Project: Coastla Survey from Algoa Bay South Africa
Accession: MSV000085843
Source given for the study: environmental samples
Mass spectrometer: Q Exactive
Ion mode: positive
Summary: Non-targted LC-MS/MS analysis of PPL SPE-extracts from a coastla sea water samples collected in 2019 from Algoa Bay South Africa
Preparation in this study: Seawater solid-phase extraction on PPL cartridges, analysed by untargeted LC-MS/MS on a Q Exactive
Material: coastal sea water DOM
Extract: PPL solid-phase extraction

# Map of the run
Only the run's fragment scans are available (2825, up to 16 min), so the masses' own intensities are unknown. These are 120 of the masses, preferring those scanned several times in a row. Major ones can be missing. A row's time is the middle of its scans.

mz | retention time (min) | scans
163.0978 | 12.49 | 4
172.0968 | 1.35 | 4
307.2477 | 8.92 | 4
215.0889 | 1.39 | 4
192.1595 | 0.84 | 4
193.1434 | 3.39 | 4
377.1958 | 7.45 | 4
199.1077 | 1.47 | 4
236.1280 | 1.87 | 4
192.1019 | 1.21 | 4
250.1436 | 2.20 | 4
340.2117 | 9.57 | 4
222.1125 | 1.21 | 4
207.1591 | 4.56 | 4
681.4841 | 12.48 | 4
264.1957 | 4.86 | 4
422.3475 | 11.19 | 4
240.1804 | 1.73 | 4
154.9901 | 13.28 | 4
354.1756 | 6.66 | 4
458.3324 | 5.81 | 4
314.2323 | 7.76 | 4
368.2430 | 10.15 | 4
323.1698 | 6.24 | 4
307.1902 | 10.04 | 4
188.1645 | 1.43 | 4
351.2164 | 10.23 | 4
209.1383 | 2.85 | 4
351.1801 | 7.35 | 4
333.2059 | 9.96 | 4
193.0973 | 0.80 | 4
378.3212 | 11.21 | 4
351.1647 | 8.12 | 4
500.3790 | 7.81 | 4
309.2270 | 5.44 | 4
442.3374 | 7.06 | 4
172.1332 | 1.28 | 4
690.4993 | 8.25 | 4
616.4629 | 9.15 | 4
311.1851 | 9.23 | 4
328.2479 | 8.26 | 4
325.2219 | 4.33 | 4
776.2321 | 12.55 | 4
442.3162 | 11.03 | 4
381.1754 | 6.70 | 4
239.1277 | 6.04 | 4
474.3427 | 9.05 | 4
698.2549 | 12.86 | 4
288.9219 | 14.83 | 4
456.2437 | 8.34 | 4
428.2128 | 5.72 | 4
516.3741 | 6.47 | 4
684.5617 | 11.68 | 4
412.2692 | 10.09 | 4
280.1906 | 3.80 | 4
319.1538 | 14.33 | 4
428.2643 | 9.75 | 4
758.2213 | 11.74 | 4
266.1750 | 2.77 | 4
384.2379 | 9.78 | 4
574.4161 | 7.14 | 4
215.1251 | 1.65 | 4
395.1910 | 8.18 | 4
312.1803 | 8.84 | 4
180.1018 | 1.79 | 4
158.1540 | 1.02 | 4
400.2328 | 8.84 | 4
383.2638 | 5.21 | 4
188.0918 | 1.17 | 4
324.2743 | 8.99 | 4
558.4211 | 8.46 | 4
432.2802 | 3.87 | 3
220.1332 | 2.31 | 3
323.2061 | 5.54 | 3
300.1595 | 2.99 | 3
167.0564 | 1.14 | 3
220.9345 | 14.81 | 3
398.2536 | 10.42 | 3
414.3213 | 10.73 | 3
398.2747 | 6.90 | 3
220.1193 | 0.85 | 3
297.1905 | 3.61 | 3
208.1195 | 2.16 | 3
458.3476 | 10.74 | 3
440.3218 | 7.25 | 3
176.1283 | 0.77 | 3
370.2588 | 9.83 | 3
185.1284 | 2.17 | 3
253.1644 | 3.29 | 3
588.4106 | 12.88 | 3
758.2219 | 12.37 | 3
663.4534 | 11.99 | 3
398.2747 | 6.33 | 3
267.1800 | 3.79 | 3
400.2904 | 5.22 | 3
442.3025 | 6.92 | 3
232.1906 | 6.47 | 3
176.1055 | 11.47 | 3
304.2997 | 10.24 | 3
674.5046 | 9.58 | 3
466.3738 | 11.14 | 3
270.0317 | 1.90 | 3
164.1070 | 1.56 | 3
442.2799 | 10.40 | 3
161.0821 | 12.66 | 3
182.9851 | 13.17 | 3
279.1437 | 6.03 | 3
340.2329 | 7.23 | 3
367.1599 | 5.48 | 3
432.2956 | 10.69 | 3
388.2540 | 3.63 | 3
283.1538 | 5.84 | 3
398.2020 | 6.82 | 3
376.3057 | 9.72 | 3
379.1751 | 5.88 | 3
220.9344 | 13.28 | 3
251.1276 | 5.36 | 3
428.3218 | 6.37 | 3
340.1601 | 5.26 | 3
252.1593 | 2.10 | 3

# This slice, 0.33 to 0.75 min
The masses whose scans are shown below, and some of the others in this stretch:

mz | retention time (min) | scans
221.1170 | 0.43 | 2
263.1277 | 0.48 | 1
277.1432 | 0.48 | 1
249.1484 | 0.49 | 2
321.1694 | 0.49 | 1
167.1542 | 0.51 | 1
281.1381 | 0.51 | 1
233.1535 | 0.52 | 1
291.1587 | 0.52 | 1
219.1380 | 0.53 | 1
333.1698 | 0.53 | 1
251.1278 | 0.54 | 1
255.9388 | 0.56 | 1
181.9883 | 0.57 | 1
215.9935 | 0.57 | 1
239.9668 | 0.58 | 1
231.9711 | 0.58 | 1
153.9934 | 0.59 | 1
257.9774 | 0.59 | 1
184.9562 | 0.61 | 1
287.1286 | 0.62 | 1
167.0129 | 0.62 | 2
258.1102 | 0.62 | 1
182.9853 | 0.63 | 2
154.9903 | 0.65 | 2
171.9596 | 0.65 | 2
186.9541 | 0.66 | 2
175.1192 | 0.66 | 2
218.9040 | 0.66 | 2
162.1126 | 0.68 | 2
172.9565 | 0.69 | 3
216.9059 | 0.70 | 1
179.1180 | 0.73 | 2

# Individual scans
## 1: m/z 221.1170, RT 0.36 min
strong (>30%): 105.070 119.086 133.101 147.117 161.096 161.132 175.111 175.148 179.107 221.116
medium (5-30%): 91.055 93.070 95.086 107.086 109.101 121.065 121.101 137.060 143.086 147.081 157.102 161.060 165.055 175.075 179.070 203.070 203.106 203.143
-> Likely formula C13H16O3 ([M+H]+, ion C13H17O3+).
Peak formulas, by exact mass: 221.116: C13H17O3+ precursor; 203.106: C13H15O2+; 179.107: C11H15O2+; 179.070: C10H11O3+; 175.111: C12H15O+; 175.075: C11H11O2+; 165.055: C9H9O3+; 161.096: C11H13O+; 161.060: C10H9O2+; 157.102: C12H13+; 147.117: C11H15+; 147.081: C10H11O+; 143.086: C11H11+; 137.060: C8H9O2+; 121.065: C8H9O+; 119.086: C9H11+; 109.101: C8H13+; 107.086: C8H11+; 105.070: C8H9+; 95.086: C7H11+; 93.070: C7H9+; 91.055: C7H7+

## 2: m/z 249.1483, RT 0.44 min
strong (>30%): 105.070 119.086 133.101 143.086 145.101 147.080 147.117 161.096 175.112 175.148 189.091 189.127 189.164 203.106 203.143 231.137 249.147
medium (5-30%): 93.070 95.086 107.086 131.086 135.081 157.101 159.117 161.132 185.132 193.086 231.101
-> The ion is C15H21O3+.
Peak formulas, by exact mass: 249.147: C15H21O3+ precursor; 231.137: C15H19O2+; 203.143: C14H19O+; 193.086: C11H13O3+; 189.127: C13H17O+; 189.091: C12H13O2+; 185.132: C14H17+; 175.148: C13H19+; 175.112: C12H15O+; 161.132: C12H17+; 161.096: C11H13O+; 159.117: C12H15+; 157.101: C12H13+; 147.117: C11H15+; 147.080: C10H11O+; 145.101: C11H13+; 143.086: C11H11+; 131.086: C10H11+; 119.086: C9H11+; 107.086: C8H11+; 105.070: C8H9+; 95.086: C7H11+; 93.070: C7H9+

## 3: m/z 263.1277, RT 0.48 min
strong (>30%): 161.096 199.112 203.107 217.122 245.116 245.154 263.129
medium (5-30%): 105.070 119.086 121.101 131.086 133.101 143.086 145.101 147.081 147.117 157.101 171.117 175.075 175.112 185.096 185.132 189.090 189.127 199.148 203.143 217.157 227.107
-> The ion is C15H19O4+.
Peak formulas, by exact mass: 263.129: C15H19O4+ precursor; 227.107: C15H15O2+; 217.122: C14H17O2+; 203.107: C13H15O2+; 199.112: C14H15O+; 189.127: C13H17O+; 189.090: C12H13O2+; 185.132: C14H17+; 185.096: C13H13O+; 175.112: C12H15O+; 175.075: C11H11O2+; 171.117: C13H15+; 161.096: C11H13O+; 157.101: C12H13+; 147.117: C11H15+; 147.081: C10H11O+; 145.101: C11H13+; 143.086: C11H11+; 131.086: C10H11+; 119.086: C9H11+; 105.070: C8H9+

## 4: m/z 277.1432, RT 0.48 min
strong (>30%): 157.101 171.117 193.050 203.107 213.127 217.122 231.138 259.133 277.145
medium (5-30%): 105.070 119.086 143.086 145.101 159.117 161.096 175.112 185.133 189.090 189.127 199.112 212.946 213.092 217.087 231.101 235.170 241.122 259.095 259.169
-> The ion is C16H21O4+.
Peak formulas, by exact mass: 277.145: C16H21O4+ precursor; 259.133: C16H19O3+; 241.122: C16H17O2+; 231.138: C15H19O2+; 217.122: C14H17O2+; 217.087: C13H13O3+; 213.127: C15H17O+; 213.092: C14H13O2+; 203.107: C13H15O2+; 199.112: C14H15O+; 193.050: C10H9O4+; 189.127: C13H17O+; 189.090: C12H13O2+; 185.133: C14H17+; 175.112: C12H15O+; 171.117: C13H15+; 161.096: C11H13O+; 159.117: C12H15+; 157.101: C12H13+; 145.101: C11H13+; 143.086: C11H11+; 119.086: C9H11+; 105.070: C8H9+

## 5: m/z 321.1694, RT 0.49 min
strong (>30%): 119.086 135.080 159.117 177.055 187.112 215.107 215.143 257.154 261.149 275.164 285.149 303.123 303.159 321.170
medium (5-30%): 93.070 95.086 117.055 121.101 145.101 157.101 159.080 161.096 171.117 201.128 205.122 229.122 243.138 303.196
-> Likely formula C18H24O5 ([M+H]+, ion C18H25O5+).
Peak formulas, by exact mass: 321.170: C18H25O5+ precursor; 303.159: C18H23O4+; 285.149: C18H21O3+; 275.164: C17H23O3+; 261.149: C16H21O3+; 257.154: C17H21O2+; 243.138: C16H19O2+; 229.122: C15H17O2+; 215.143: C15H19O+; 215.107: C14H15O2+; 205.122: C13H17O2+; 201.128: C14H17O+; 187.112: C13H15O+; 177.055: C10H9O3+; 171.117: C13H15+; 161.096: C11H13O+; 159.117: C12H15+; 157.101: C12H13+; 145.101: C11H13+; 119.086: C9H11+; 117.055: C5H9O3+; 95.086: C7H11+; 93.070: C7H9+

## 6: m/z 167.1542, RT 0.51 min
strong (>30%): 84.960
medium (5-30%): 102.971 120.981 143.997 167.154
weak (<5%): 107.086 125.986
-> Likely inorganic or metal-containing ion. This scan alone may not settle the call.

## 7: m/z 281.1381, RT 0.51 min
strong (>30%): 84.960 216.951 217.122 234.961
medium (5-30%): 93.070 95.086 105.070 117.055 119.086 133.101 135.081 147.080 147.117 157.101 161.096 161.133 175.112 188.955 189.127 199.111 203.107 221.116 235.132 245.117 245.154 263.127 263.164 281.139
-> Likely formula C15H20O5 ([M+H]+, ion C15H21O5+).
Peak formulas, by exact mass: 281.139: C15H21O5+ precursor; 245.117: C15H17O3+; 217.122: C14H17O2+; 203.107: C13H15O2+; 199.111: C14H15O+; 189.127: C13H17O+; 175.112: C12H15O+; 161.133: C12H17+; 161.096: C11H13O+; 157.101: C12H13+; 147.117: C11H15+; 147.080: C10H11O+; 119.086: C9H11+; 117.055: C5H9O3+; 105.070: C8H9+; 95.086: C7H11+; 93.070: C7H9+

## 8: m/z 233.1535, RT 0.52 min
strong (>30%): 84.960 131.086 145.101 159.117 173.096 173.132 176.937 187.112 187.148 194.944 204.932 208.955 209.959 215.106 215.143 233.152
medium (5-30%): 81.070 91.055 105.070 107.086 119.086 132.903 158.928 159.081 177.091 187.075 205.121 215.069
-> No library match. No formula scored well. Losses from the precursor: H2O to 215.143, CH2O2 to 187.148, C2H6O to 187.112, C2H4O2 to 173.132. Fragments with one fitting formula: 173.132 C13H17+, 159.117 C12H15+, 145.101 C11H13+, 131.086 C10H11+, 119.086 C9H11+.

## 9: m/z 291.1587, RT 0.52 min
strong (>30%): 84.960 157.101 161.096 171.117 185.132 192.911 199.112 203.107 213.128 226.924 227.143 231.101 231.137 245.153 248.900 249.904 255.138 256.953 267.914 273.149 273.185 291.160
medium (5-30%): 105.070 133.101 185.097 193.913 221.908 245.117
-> Best ion formula, uncertain: C17H23O4+.
Peak formulas, by exact mass: 291.160: C17H23O4+ precursor; 273.149: C17H21O3+; 255.138: C17H19O2+; 245.153: C16H21O2+; 245.117: C15H17O3+; 231.137: C15H19O2+; 231.101: C14H15O3+; 227.143: C16H19O+; 213.128: C15H17O+; 203.107: C13H15O2+; 199.112: C14H15O+; 185.132: C14H17+; 185.097: C13H13O+; 171.117: C13H15+; 161.096: C11H13O+; 157.101: C12H13+; 105.070: C8H9+

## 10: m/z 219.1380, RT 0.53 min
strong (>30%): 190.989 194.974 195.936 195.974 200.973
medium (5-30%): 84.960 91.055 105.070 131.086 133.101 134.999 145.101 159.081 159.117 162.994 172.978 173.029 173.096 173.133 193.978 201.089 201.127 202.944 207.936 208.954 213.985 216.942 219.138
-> The ion is C14H19O2+. This scan alone may not settle the call. Some main peaks are unassigned, so the spectrum may be mixed.

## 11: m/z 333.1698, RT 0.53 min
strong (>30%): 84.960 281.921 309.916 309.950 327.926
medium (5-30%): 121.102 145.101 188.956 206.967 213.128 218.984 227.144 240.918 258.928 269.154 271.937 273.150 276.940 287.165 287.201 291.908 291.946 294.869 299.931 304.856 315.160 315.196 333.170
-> Best ion formula, uncertain: C19H25O5+. Some main peaks are unassigned, so the spectrum may be mixed.

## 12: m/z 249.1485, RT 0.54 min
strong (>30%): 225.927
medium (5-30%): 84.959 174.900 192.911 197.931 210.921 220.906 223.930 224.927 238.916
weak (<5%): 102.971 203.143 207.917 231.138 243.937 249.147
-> Best ion formula, uncertain: C15H21O3+. Some main peaks are unassigned, so the spectrum may be mixed.

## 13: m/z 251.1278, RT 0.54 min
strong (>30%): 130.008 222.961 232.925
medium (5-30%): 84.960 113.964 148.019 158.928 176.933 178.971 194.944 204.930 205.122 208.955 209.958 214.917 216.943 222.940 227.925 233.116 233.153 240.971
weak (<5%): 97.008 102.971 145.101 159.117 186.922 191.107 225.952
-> Best ion formula, uncertain: C14H19O4+. This ion alone may not settle the call. Some main peaks are unassigned, so the spectrum may be mixed.

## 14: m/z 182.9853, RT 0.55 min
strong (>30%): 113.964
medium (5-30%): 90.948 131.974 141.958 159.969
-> Likely inorganic or metal-containing ion.

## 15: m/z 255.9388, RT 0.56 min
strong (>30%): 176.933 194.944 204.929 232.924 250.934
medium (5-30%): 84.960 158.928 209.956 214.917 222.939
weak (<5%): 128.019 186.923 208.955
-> Likely inorganic or metal-containing ion.

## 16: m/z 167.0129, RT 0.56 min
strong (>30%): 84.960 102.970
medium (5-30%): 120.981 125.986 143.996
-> Likely inorganic or metal-containing ion.

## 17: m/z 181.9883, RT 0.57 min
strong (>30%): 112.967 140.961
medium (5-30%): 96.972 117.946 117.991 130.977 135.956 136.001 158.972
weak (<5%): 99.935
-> Likely inorganic or metal-containing ion.

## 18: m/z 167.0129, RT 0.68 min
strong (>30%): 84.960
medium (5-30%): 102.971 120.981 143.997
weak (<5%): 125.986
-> Likely inorganic or metal-containing ion.

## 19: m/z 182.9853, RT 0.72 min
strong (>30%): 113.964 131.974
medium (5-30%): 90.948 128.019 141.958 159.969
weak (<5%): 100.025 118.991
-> Likely inorganic or metal-containing ion. This scan alone may not settle the call.

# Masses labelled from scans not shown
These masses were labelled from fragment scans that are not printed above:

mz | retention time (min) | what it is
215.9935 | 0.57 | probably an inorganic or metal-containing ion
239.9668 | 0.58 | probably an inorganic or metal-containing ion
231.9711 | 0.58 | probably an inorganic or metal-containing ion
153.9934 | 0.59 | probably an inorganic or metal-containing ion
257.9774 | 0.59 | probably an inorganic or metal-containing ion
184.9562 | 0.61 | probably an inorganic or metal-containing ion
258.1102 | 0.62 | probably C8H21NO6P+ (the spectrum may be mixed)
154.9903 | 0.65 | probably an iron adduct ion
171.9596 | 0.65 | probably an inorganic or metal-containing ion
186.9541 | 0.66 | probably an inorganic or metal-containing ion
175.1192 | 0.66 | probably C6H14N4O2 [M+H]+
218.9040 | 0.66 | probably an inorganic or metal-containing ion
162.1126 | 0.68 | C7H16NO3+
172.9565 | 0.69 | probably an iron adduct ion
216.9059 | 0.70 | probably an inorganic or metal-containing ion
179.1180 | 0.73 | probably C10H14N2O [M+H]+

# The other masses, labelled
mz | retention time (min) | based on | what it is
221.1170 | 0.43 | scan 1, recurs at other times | probably C13H16O3 [M+H]+ (perhaps background, or a peak's tail)
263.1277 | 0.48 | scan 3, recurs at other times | C15H19O4+ (perhaps background, or a peak's tail)
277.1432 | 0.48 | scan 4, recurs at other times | C16H21O4+ (perhaps background, or a peak's tail)
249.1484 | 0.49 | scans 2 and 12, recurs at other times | C15H21O3+ (perhaps background, or a peak's tail)
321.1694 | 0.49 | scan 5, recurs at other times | probably C18H24O5 [M+H]+ (perhaps background, or a peak's tail)
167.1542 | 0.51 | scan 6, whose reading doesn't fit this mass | unlabelled
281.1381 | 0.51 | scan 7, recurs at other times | probably C15H20O5 [M+H]+ (perhaps background, or a peak's tail)
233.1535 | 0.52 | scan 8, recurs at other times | unlabelled (perhaps background, or a peak's tail)
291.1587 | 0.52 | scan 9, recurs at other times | tentatively C17H23O4+ (perhaps background, or a peak's tail)
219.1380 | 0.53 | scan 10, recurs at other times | probably C14H19O2+ (the spectrum may be mixed) (perhaps background, or a peak's tail)
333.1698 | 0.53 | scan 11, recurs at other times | tentatively C19H25O5+ (the spectrum may be mixed) (perhaps background, or a peak's tail)
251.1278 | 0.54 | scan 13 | tentatively C14H19O4+ (the spectrum may be mixed)
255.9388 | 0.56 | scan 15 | probably an inorganic or metal-containing ion
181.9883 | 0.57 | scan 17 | probably an inorganic or metal-containing ion
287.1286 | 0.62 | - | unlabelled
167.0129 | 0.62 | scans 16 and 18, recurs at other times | probably an inorganic or metal-containing ion (perhaps background, or a peak's tail)
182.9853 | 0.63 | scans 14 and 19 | probably an inorganic or metal-containing ion